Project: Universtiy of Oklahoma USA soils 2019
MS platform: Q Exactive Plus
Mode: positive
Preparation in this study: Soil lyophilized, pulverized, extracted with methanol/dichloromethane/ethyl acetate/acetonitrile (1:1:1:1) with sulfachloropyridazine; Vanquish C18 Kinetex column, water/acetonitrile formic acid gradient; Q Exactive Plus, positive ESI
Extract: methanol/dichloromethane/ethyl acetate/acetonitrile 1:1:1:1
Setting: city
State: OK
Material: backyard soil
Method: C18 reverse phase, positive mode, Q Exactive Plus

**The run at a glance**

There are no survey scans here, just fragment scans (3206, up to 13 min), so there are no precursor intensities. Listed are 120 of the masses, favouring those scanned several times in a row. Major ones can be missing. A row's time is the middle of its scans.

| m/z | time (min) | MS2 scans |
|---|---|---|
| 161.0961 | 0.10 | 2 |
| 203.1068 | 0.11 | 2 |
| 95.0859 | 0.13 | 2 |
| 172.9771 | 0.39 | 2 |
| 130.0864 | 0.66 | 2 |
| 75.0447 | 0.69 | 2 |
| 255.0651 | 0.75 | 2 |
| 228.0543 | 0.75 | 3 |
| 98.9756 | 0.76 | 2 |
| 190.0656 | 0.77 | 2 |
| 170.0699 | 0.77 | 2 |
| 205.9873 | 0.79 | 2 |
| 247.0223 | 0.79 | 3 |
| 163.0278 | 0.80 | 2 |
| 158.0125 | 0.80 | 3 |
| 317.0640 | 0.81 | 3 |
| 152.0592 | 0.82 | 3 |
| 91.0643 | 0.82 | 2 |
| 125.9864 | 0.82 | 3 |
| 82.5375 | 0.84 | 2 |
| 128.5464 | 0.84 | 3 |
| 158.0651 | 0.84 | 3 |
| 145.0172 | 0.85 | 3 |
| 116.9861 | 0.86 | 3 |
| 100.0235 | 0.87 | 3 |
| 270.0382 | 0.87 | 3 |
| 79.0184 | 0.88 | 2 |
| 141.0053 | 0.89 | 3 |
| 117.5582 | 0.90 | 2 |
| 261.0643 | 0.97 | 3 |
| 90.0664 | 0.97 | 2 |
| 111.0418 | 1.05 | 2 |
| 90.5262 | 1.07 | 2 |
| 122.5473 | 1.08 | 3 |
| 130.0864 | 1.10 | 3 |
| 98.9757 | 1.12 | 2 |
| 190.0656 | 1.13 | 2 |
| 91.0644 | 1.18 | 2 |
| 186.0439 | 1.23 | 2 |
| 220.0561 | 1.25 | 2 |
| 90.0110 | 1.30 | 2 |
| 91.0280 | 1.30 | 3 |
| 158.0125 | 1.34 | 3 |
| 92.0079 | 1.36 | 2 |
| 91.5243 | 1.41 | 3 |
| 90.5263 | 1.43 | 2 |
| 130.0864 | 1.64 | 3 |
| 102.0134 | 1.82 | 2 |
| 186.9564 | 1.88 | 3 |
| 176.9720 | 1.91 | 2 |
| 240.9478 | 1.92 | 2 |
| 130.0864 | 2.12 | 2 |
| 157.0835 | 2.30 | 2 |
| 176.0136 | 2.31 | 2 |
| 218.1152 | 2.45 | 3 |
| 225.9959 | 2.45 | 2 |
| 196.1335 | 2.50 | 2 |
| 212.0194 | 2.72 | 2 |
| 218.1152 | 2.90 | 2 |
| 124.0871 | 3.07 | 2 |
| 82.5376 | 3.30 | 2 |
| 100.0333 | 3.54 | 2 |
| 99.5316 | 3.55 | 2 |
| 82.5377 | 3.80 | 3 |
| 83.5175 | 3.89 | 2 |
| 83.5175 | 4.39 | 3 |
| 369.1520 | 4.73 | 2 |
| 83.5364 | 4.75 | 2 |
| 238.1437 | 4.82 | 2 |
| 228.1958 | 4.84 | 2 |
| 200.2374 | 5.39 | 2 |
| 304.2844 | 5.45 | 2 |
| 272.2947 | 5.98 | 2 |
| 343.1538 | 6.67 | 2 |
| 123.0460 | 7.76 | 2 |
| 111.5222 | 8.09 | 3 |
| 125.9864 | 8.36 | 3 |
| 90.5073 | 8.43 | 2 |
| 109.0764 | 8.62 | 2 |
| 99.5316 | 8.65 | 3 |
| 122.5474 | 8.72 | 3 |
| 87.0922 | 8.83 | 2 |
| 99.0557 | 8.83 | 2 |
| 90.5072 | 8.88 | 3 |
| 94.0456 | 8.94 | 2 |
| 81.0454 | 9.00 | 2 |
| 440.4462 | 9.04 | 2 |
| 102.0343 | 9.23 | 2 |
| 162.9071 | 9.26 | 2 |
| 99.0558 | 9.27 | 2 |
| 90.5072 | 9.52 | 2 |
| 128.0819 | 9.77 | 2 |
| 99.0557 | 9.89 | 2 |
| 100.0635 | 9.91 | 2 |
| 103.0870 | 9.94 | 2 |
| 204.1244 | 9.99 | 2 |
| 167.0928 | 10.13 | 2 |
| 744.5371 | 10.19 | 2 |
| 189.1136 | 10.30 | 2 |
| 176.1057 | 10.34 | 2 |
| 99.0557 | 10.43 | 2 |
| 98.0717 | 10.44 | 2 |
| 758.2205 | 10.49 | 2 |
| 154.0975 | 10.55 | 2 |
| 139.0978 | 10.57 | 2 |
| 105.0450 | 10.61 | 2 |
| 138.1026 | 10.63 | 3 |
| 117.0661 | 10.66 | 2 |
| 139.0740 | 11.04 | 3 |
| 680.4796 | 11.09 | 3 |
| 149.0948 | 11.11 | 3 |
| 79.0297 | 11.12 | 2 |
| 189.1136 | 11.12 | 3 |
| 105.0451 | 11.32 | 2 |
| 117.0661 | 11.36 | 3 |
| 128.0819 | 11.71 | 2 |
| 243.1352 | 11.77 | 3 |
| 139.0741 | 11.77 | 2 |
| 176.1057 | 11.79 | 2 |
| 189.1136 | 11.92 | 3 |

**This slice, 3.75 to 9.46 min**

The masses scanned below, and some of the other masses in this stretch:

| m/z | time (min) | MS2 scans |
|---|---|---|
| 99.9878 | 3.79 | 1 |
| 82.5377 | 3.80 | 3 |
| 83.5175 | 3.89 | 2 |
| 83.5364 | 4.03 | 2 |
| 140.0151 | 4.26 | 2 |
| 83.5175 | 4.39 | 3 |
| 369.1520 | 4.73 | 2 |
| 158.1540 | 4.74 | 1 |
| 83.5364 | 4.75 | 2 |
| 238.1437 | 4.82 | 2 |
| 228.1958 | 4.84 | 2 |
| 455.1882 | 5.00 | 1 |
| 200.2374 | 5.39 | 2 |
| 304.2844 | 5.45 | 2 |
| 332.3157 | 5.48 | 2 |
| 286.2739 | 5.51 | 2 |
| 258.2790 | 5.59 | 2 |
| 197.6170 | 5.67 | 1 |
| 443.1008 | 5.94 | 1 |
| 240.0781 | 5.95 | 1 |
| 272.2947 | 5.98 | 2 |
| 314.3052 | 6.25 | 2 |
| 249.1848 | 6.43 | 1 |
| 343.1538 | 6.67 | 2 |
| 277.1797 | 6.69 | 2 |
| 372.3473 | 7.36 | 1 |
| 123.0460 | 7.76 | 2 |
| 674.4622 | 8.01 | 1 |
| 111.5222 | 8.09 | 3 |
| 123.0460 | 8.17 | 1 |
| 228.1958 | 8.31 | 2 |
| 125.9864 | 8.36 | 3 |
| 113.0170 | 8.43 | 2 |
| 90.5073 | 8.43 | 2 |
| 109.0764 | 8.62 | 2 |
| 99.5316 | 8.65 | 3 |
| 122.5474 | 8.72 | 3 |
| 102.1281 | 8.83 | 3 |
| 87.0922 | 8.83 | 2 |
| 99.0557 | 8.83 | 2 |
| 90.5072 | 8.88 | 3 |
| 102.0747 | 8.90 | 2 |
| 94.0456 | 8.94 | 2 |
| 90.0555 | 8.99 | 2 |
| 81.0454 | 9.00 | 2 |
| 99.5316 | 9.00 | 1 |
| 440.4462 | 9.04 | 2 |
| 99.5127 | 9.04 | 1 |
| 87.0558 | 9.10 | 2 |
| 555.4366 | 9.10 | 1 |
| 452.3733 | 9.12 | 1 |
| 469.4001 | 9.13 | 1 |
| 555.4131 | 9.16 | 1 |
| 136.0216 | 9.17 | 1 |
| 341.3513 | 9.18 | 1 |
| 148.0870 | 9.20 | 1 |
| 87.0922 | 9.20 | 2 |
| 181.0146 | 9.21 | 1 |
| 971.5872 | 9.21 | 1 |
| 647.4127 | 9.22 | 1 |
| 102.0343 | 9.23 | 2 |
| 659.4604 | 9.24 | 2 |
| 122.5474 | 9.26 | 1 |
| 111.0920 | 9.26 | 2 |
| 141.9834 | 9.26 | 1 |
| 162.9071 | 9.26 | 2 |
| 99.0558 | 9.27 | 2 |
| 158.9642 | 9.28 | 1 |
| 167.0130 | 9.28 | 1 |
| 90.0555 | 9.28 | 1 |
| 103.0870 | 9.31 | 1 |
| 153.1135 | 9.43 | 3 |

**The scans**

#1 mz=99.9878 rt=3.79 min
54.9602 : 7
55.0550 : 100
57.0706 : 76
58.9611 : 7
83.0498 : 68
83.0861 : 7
No confident formula. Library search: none.

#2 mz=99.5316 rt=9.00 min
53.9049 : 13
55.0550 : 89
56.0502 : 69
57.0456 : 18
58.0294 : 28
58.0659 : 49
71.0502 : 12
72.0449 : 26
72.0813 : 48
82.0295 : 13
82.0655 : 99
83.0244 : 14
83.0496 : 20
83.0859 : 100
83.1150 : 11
No confident formula. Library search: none.

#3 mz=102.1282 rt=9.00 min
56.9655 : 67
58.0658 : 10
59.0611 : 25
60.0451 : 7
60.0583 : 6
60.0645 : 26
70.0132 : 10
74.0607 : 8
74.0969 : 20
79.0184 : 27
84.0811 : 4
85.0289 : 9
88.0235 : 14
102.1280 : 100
Losses from the precursor: C2H4 to 74.0969. Assigned ions: 74.0969 C4H12N+, 58.0658 C3H8N+. Ion formula probably C6H16N+. Much of the strong signal is not assigned to this ion.

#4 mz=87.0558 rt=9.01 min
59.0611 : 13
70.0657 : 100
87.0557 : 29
Losses from the precursor: CO to 59.0611. Composition C3H7N2O+; not identified further. This scan alone may not settle the call.

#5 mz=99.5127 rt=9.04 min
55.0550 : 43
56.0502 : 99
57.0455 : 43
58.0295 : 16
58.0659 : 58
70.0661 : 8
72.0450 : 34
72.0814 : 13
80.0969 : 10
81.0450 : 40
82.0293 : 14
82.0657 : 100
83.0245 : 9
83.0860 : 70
No confident formula. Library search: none.

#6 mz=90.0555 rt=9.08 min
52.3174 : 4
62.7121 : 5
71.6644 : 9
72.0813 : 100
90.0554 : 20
Composition C3H8NO2+; not identified further. This scan alone may not settle the call. Much of the strong signal is not assigned to this ion.

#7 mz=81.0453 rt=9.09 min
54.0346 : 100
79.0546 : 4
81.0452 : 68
Losses from the precursor: HCN to 54.0346. Likely formula C4H4N2 ([M+H]+, ion C4H5N2+). This scan alone may not settle the call.
Chance of each structure for C4H4N2 [M+H]+:
- 19% Pyrimidine, c1cncnc1
- 15% Pyrazine, c1cnccn1
- 6% Pyridazine, c1ccnnc1
- 60% not listed

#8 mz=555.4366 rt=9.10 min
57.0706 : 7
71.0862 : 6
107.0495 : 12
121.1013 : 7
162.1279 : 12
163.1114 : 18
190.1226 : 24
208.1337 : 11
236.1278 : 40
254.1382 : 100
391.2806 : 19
Fragments: 391.2806 C19H39N2O6+, 254.1382 C13H20NO4+, 236.1278 C13H18NO3+, 190.1226 C12H16NO+. Ion formula probably C31H59N2O6+.

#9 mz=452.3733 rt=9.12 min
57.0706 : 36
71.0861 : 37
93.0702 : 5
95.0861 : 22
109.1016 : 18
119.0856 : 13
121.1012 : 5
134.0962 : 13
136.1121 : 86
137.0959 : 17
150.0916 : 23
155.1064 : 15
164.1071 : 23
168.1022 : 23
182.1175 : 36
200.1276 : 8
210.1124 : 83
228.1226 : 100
Peaks explained: 228.1226 C11H18NO4+, 210.1124 C11H16NO3+, 136.1121 C9H14N+. Ion formula probably C27H50NO4+.

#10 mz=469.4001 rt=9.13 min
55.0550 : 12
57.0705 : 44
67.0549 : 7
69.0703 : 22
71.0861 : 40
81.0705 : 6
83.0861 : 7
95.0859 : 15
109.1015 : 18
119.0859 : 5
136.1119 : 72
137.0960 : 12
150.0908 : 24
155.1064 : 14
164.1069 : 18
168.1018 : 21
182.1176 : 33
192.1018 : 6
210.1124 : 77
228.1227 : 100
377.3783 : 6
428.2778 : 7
Assigned ions: 228.1227 C11H18NO4+, 210.1124 C11H16NO3+. Ion formula probably C27H53N2O4+.

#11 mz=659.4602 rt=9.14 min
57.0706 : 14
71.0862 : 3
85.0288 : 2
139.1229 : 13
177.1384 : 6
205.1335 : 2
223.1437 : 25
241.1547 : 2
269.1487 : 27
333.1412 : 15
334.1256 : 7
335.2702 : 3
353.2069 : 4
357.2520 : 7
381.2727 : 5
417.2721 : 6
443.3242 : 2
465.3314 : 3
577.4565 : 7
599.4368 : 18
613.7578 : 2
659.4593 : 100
Peaks explained: 357.2520 C20H34N2NaO2+, 334.1256 C15H21NNaO6+, 269.1487 C11H22N2NaO4+, 223.1437 C12H19N2O2+, 139.1229 C8H15N2+, 57.0706 C4H9+. Ion formula probably C36H64N2NaO7+.

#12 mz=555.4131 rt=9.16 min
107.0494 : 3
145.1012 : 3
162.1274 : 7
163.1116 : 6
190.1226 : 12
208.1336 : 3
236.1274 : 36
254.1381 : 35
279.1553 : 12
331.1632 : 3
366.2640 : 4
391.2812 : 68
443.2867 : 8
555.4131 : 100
By mass alone: 162.1274 C11H16N+. Formula candidates: C27H60N2O7P+ 0.09. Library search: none.

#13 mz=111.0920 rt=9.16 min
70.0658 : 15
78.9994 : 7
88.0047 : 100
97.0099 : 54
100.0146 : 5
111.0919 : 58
Ion formula probably C6H11N2+. The call may need more than this one scan. Much of the strong signal is not assigned to this ion.

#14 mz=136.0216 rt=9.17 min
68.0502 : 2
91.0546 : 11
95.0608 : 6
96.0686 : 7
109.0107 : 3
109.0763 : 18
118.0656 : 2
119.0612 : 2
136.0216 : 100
Losses from the precursor: HCN to 109.0107. Ion formula probably C7H6NS+. The call may need more than this one scan.

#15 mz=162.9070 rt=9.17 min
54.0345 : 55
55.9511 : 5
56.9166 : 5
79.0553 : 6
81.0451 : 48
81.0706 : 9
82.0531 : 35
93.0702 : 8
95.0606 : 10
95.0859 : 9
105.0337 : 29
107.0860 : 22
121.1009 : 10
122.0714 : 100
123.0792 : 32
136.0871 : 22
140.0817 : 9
No confident formula. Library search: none.

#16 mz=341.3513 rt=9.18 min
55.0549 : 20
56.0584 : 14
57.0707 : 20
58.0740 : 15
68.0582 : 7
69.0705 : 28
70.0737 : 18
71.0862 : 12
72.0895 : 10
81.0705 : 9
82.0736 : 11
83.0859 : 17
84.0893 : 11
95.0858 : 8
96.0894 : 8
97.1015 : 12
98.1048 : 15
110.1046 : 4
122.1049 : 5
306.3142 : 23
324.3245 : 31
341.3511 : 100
Losses from the precursor: NH3 to 324.3245, H2O + NH3 to 306.3142. By mass alone: 83.0859 C6H11+, 71.0862 C5H11+, 69.0705 C5H9+, 57.0707 C4H9+, 55.0549 C4H7+. No confident formula. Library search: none.

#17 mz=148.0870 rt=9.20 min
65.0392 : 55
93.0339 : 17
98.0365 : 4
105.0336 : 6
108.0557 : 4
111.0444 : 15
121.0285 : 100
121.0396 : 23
Assigned ions: 108.0557 C5H6N3+, 65.0392 C5H5+. Ion formula probably C8H10N3+. Much of the strong signal is not assigned to this ion.

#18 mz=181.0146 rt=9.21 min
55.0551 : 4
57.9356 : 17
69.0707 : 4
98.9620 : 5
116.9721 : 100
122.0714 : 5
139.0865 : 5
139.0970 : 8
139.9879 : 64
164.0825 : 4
Reads as inorganic or metal-containing ion.

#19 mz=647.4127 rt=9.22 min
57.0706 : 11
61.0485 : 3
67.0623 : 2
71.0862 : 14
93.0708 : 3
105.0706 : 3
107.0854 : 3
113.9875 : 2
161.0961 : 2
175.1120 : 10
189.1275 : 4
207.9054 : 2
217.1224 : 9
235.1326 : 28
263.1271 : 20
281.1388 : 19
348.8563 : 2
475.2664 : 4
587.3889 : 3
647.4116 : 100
Ion formula probably C35H60NaO9+. This scan alone may not settle the call.

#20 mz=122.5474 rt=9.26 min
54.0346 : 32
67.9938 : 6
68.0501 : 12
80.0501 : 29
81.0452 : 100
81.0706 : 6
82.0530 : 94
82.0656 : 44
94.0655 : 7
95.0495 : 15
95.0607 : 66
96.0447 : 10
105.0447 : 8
No confident formula. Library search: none.

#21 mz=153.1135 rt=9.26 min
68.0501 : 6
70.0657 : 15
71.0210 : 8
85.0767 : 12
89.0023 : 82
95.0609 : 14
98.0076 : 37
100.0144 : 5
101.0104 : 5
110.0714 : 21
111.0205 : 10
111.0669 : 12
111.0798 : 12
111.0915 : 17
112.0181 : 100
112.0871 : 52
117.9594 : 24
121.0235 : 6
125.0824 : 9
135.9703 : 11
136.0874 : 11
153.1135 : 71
Losses from the precursor: NH3 to 136.0874, C3H6 to 111.0669. Ion formula probably C7H13N4+.

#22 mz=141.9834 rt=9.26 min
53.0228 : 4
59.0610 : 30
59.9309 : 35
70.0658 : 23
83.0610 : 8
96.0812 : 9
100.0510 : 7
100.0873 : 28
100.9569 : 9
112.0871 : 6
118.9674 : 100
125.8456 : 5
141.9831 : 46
No confident formula. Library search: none.

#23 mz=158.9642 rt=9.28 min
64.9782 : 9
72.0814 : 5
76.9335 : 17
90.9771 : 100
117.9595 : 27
Reads as salt cluster ion.

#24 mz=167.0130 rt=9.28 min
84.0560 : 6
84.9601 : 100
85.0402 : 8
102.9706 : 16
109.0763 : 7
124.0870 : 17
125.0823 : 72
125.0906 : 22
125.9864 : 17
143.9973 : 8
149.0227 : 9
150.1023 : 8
Reads as inorganic or metal-containing ion. This scan alone may not settle the call.

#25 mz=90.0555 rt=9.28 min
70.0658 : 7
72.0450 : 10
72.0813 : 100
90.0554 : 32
Composition C3H8NO2+; not identified further. Much of the strong signal is not assigned to this ion.

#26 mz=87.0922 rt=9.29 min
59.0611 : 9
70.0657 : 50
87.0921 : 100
Losses from the precursor: NH3 to 70.0657, C2H4 to 59.0611. Fragments: 70.0657 C4H8N+, 59.0611 C2H7N2+. Tentatively Piperazine, C1CNCCN1 (C4H10N2, [M+H]+).
Chance of each structure for C4H10N2 [M+H]+:
- 69% Piperazine, C1CNCCN1
- 4% pyrrolidin-3-amine, NC1CCNC1
- 27% not listed

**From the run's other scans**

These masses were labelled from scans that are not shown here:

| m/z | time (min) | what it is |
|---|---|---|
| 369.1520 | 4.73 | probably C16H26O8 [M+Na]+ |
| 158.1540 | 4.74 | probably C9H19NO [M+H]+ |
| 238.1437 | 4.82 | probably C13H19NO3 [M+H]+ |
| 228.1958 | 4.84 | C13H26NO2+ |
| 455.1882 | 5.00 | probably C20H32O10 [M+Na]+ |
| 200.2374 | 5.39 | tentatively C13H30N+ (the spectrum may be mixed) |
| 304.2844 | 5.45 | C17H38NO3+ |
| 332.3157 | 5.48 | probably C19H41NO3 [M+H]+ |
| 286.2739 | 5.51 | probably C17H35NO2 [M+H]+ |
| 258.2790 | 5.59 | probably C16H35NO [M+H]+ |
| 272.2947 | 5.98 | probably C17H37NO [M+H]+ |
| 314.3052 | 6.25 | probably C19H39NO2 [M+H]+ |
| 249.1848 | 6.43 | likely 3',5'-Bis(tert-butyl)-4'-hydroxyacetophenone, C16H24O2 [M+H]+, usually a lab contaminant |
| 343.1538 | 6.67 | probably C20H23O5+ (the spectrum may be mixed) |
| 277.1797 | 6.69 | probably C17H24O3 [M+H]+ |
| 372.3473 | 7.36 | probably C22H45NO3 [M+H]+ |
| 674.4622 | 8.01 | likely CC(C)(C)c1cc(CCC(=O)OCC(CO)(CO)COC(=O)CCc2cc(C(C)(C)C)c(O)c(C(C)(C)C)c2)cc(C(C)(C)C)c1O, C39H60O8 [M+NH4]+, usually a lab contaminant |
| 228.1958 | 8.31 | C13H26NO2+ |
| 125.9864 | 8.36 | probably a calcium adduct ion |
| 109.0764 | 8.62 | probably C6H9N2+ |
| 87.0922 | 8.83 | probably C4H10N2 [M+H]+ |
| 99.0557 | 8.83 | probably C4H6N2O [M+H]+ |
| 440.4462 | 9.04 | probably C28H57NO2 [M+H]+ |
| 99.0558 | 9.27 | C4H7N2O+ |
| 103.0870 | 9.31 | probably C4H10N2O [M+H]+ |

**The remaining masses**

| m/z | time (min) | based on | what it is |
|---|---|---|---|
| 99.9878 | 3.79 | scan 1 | unknown |
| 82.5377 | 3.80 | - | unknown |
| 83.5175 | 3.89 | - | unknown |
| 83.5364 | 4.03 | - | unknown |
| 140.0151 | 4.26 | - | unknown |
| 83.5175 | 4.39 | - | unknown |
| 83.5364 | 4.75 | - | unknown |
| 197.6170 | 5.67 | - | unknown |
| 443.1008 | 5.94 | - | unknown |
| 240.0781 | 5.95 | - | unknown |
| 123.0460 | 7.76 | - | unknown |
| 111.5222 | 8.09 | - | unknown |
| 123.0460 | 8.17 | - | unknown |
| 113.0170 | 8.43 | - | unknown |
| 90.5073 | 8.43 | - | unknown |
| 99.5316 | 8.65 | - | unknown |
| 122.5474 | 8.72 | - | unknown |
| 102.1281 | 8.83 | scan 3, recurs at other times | tentatively C6H16N+ (the spectrum may be mixed) (perhaps background, or a peak's tail) |
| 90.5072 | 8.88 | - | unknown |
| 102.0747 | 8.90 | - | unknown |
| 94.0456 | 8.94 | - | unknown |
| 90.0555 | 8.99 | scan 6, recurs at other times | probably C3H8NO2+ (the spectrum may be mixed) (perhaps background, or a peak's tail) |
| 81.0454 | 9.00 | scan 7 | probably C4H4N2 [M+H]+ |
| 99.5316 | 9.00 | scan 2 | unknown |
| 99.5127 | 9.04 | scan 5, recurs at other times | unknown (perhaps background, or a peak's tail) |
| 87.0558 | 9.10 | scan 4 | probably C3H7N2O+ |
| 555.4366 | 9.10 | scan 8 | tentatively C31H59N2O6+ |
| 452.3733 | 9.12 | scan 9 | tentatively C27H50NO4+ |
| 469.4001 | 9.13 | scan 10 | tentatively C27H53N2O4+ |
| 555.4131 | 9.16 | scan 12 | unknown |
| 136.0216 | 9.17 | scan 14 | tentatively C7H6NS+ |
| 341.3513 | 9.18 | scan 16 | unknown |
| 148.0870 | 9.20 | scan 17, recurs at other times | tentatively C8H10N3+ (the spectrum may be mixed) (perhaps background, or a peak's tail) |
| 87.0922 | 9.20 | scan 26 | tentatively Piperazine, C4H10N2 [M+H]+ |
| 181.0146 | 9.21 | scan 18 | probably an inorganic or metal-containing ion |
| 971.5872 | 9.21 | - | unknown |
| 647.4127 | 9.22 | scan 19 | tentatively C35H60NaO9+ |
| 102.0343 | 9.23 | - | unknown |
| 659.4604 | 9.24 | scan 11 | tentatively C36H64N2NaO7+ |
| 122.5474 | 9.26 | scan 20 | unknown |
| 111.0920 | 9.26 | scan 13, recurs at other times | tentatively C6H11N2+ (the spectrum may be mixed) (perhaps background, or a peak's tail) |
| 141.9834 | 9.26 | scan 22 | unknown |
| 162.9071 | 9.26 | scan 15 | unknown |
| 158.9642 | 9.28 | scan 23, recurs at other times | probably a salt cluster ion (perhaps background, or a peak's tail) |
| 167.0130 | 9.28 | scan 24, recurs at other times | probably an inorganic or metal-containing ion (perhaps background, or a peak's tail) |
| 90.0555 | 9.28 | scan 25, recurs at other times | probably C3H8NO2+ (the spectrum may be mixed) (perhaps background, or a peak's tail) |
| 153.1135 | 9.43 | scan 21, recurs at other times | tentatively C7H13N4+ (perhaps background, or a peak's tail) |